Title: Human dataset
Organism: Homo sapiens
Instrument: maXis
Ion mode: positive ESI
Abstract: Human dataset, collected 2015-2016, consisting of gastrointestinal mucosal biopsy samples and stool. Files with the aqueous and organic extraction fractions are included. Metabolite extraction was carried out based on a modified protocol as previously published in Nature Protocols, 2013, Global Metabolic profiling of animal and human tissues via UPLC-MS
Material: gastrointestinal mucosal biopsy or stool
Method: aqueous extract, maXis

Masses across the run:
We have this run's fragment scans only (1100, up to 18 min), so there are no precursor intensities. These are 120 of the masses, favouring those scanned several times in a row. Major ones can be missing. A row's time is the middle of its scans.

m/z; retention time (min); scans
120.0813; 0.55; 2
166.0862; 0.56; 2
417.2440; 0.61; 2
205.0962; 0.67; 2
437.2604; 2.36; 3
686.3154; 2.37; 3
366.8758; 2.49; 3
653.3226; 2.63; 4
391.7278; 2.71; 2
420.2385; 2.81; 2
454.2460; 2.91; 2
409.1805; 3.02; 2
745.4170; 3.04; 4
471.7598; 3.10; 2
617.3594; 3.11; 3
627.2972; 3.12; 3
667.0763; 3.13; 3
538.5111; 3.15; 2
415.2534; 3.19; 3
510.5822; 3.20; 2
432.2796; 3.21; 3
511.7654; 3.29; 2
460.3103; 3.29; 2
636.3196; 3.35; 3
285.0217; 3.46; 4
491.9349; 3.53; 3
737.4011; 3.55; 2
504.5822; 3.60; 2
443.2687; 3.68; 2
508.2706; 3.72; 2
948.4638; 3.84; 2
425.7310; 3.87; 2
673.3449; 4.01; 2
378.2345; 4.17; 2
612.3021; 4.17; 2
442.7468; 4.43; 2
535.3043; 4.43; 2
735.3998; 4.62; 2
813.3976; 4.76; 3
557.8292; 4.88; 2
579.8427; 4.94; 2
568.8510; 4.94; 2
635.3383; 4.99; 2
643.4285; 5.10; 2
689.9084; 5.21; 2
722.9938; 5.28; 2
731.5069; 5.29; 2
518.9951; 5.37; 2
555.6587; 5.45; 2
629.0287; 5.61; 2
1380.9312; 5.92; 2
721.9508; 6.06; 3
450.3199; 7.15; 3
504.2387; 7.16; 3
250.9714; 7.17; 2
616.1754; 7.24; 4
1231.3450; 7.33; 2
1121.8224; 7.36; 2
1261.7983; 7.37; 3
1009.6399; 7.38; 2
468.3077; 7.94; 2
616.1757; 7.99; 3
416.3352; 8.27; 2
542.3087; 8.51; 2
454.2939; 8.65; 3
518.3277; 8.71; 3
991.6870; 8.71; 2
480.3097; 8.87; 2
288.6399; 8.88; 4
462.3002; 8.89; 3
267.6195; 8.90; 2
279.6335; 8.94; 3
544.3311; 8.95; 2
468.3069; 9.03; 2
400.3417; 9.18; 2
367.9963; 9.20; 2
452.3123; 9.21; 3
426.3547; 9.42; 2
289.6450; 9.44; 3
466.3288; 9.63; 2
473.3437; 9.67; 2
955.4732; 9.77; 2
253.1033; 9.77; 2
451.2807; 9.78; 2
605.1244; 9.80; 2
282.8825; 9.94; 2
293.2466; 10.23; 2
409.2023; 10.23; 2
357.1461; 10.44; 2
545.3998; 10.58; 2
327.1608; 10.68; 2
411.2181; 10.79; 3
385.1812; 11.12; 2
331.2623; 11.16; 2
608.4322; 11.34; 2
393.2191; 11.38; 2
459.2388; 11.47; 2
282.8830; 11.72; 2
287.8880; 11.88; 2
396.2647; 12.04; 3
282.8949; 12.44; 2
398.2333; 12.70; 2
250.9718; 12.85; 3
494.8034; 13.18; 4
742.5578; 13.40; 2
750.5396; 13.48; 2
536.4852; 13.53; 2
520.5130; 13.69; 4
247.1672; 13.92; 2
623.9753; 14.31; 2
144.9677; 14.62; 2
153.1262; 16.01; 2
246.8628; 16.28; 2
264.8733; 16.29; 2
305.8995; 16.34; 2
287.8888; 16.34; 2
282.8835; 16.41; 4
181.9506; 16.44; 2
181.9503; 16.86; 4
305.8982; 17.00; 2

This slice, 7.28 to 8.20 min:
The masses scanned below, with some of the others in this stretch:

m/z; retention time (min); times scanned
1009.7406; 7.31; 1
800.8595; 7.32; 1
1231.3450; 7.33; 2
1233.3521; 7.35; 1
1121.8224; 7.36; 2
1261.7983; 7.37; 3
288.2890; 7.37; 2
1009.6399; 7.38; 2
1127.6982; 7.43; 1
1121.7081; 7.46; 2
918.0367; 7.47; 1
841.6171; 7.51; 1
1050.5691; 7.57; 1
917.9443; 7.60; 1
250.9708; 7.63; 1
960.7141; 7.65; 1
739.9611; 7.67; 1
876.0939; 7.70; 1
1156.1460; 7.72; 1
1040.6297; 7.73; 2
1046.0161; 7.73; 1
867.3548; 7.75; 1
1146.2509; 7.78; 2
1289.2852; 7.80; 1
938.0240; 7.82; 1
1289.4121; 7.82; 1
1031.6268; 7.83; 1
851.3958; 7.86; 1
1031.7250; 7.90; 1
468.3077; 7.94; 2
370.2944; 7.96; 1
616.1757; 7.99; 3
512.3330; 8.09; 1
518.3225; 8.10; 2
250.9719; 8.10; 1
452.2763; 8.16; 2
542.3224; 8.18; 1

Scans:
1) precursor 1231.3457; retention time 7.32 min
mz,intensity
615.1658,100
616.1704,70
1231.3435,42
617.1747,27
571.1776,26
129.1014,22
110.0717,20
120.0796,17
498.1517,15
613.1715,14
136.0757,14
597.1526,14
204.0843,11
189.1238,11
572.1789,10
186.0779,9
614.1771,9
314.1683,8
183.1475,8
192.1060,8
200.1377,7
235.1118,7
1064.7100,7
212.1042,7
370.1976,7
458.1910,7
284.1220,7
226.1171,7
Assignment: Low-mass fragments fit 136.0757 C8H10NO+, 120.0796 C8H10N+. Possible markers: 120.0796 (phenylalanine immonium). Formula: undetermined. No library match.

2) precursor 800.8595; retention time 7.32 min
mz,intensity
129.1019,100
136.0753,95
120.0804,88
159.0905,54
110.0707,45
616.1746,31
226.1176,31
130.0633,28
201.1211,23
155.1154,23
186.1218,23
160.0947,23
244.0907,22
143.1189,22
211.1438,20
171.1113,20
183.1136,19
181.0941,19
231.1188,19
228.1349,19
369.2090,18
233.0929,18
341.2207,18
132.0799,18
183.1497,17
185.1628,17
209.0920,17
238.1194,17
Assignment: Low-mass fragments fit 159.0905 C10H11N2+, 136.0753 C8H10NO+, 132.0799 C9H10N+, 120.0804 C8H10N+, 110.0707 C5H8N3+. Possible markers: 159.0905 (tryptophan immonium), 136.0753 (tyrosine immonium), 120.0804 (phenylalanine immonium). Formula: undetermined. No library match.

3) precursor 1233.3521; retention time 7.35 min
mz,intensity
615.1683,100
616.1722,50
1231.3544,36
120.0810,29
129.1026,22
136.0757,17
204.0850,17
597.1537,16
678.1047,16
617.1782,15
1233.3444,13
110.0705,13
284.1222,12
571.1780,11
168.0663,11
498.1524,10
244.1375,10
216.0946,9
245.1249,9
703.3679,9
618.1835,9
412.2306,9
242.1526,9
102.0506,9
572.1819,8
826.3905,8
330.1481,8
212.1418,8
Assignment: Low-mass fragments fit 136.0757 C8H10NO+, 120.0810 C8H10N+, 110.0705 C5H8N3+. Possible markers: 136.0757 (tyrosine immonium), 120.0810 (phenylalanine immonium). Formula: undetermined. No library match.

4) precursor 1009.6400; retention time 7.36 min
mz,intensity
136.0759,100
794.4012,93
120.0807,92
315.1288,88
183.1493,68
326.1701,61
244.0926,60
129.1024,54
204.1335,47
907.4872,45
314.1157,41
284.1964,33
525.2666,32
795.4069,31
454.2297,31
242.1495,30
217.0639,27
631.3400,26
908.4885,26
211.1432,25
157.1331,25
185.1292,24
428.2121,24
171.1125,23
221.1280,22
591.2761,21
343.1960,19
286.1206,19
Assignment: Low-mass fragments fit 157.1331 C8H17N2O+, 136.0759 C8H10NO+, 120.0807 C8H10N+. Possible markers: 136.0759 (tyrosine immonium), 120.0807 (phenylalanine immonium). Formula: undetermined. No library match.

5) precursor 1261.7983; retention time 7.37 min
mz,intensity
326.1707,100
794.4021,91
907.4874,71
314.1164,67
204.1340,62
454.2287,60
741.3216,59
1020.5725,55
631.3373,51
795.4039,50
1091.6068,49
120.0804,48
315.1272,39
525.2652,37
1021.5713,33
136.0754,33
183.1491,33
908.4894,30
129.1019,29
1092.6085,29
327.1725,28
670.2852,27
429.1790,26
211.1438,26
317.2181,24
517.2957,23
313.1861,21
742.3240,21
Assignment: Low-mass fragments fit 136.0754 C8H10NO+, 120.0804 C8H10N+. Possible markers: 136.0754 (tyrosine immonium), 120.0804 (phenylalanine immonium). Formula: undetermined. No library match.

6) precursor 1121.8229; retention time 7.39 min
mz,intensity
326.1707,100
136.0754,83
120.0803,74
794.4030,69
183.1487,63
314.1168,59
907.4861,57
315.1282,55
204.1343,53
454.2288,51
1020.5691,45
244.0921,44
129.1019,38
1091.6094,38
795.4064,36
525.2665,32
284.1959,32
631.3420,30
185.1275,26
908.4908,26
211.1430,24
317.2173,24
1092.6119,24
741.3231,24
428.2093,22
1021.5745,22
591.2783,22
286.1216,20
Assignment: Low-mass fragments fit 136.0754 C8H10NO+, 120.0803 C8H10N+. Possible markers: 136.0754 (tyrosine immonium), 120.0803 (phenylalanine immonium). Formula: undetermined. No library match.

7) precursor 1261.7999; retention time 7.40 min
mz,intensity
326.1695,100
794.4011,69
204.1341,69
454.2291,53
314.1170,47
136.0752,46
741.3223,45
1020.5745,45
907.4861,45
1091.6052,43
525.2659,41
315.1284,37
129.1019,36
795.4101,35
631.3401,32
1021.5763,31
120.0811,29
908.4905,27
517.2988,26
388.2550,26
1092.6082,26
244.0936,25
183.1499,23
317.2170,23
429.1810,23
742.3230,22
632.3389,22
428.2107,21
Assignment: Low-mass fragments fit 120.0811 C8H10N+. Possible markers: 120.0811 (phenylalanine immonium). Formula: undetermined. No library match.

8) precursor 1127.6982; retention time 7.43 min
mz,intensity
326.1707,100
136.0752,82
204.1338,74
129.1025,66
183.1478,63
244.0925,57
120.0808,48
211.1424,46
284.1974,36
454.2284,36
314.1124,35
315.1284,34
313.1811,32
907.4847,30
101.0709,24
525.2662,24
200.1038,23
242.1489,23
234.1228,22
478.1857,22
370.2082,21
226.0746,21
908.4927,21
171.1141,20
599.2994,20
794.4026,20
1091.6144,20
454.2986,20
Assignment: Low-mass fragments fit 120.0808 C8H10N+, 101.0709 C4H9N2O+. Possible markers: 120.0808 (phenylalanine immonium). Formula: undetermined. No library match.

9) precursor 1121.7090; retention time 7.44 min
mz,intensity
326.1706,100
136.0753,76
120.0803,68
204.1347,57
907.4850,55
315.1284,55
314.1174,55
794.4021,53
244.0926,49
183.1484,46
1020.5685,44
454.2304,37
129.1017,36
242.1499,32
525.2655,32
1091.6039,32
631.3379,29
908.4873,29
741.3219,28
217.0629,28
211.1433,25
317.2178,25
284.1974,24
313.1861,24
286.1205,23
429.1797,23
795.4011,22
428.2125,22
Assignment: Low-mass fragments fit 136.0753 C8H10NO+, 120.0803 C8H10N+. Possible markers: 136.0753 (tyrosine immonium), 120.0803 (phenylalanine immonium). Formula: undetermined. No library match.

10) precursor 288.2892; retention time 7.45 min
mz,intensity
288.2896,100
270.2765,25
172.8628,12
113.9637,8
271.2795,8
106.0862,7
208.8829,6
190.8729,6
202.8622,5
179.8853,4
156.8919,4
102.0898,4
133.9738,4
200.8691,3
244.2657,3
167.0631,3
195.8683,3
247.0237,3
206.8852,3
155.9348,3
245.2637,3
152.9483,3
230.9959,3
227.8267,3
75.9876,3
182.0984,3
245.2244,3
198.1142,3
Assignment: Best ion formula, uncertain: C17H38NO2+.

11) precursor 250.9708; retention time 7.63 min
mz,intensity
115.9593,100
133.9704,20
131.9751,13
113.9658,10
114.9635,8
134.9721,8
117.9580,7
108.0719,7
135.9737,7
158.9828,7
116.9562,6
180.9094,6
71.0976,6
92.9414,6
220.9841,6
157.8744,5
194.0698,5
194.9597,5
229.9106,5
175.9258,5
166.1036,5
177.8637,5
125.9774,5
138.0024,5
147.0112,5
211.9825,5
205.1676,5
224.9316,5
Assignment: Likely inorganic or metal-containing ion.

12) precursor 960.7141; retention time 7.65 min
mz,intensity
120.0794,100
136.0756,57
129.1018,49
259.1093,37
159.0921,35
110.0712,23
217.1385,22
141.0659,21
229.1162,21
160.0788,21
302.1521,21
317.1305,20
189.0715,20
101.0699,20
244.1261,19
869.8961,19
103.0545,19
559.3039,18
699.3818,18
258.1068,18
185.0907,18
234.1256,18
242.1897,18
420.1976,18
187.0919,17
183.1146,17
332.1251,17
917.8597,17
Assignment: Low-mass fragments fit 136.0756 C8H10NO+, 120.0794 C8H10N+, 103.0545 C8H7+, 101.0699 C4H9N2O+. Possible markers: 136.0756 (tyrosine immonium), 120.0794 (phenylalanine immonium). Formula: undetermined. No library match.

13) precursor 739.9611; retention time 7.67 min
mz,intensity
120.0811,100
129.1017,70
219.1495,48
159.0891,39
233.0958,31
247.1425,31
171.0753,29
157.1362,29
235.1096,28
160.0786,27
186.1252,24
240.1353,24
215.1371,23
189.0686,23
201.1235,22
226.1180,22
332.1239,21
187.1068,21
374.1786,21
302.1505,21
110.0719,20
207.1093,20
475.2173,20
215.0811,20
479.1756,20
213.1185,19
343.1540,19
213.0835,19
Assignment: Low-mass fragments fit 171.0753 C7H11N2O3+, 120.0811 C8H10N+. Possible markers: 120.0811 (phenylalanine immonium). Formula: undetermined. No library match.

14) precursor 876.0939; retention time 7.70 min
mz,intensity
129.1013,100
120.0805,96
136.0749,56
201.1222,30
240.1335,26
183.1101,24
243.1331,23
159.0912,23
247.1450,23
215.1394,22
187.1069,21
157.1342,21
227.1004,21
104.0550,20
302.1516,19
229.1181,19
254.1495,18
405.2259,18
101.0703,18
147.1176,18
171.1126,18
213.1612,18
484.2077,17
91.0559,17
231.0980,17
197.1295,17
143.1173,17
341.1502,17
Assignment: Low-mass fragments fit 159.0912 C10H11N2+, 120.0805 C8H10N+, 101.0703 C4H9N2O+. Possible markers: 159.0912 (tryptophan immonium), 120.0805 (phenylalanine immonium). Formula: undetermined. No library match.

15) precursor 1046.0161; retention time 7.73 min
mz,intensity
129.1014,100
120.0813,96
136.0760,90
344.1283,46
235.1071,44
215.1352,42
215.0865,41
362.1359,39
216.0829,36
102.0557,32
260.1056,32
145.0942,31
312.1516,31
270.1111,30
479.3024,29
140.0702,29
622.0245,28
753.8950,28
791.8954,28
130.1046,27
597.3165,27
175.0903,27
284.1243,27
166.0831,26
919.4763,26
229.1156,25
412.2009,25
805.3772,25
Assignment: Low-mass fragments fit 140.0702 C7H10NO2+, 136.0760 C8H10NO+. Possible markers: 136.0760 (tyrosine immonium). Formula: undetermined. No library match.

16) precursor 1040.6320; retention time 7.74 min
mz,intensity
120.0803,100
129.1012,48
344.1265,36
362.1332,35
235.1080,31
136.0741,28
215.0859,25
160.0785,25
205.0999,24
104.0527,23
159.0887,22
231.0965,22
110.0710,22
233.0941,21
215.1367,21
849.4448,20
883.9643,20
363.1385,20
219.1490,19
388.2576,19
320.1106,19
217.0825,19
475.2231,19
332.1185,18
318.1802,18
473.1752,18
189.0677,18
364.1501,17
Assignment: Low-mass fragments fit 120.0803 C8H10N+. Possible markers: 120.0803 (phenylalanine immonium). Formula: undetermined. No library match.

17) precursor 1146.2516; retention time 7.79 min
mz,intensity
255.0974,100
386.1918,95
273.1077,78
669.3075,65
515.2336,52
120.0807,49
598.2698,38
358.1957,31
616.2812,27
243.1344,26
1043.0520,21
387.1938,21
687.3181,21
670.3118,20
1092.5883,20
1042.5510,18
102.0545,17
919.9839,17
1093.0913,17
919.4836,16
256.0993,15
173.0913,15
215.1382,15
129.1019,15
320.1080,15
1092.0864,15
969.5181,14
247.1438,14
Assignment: Low-mass fragments fit 173.0913 C7H13N2O3+, 120.0807 C8H10N+, 102.0545 C4H8NO2+. Possible markers: 120.0807 (phenylalanine immonium). Formula: undetermined. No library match.

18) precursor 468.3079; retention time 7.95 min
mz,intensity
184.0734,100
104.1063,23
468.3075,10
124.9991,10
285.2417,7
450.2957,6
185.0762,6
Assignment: Lipid: LPC 14:0 (C22H46NO7P, [M+H]+).
Annotated peaks: 468.3075 = precursor; 450.2957 = C22H45NO6P+ (loss of H2O); 285.2417 = C17H33O3+; 184.0734 = C5H15NO4P+; 124.9991 = C2H6O4P+; 104.1063 = C5H14NO+

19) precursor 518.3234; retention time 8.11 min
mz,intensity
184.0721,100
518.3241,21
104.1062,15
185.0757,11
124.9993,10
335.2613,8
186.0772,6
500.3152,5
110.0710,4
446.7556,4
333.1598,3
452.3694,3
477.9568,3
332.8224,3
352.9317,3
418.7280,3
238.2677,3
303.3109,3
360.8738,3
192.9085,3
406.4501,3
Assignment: LPC 18:3, C26H48NO7P, [M+H]+; lysophosphatidylcholine by its class-specific fragments.
Annotated peaks: 518.3241 = precursor; 184.0721 = C5H15NO4P+; 124.9993 = C2H6O4P+; 104.1062 = C5H14NO+

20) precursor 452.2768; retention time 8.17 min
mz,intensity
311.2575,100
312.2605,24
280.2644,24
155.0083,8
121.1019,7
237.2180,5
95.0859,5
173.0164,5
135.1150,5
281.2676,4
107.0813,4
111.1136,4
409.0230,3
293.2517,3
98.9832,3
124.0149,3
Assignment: [M+H]+ of LPE 16:1, C21H42NO7P (rule-based lipid annotation).
Annotated peaks: 311.2575 = C19H35O3+; 95.0859 = C7H11+

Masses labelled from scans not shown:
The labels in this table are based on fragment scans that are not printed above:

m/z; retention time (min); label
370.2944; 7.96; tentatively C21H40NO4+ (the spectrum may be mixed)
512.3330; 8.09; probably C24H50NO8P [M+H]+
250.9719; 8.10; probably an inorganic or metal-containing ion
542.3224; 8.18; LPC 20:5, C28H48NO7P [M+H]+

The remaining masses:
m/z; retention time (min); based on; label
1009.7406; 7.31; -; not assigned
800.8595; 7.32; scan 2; not assigned
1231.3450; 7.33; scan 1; not assigned
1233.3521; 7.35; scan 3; not assigned
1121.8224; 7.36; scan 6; not assigned
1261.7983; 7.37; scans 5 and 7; not assigned
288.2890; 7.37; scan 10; tentatively C17H38NO2+
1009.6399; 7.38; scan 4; not assigned
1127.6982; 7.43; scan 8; not assigned
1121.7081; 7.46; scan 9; not assigned
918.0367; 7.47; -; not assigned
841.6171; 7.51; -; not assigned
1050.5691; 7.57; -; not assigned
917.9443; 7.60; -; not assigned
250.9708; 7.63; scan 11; probably an inorganic or metal-containing ion
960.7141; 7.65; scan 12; not assigned
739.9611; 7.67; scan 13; not assigned
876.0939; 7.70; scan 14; not assigned
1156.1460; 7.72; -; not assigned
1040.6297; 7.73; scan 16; not assigned
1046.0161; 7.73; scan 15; not assigned
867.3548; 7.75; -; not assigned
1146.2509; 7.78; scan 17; not assigned
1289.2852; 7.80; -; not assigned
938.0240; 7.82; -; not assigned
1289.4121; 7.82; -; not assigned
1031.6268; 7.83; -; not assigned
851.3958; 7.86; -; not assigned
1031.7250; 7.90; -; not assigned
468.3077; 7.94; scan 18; LPC 14:0, C22H46NO7P [M+H]+
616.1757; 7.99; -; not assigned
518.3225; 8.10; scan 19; LPC 18:3, C26H48NO7P [M+H]+
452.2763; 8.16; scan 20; LPE 16:1, C21H42NO7P [M+H]+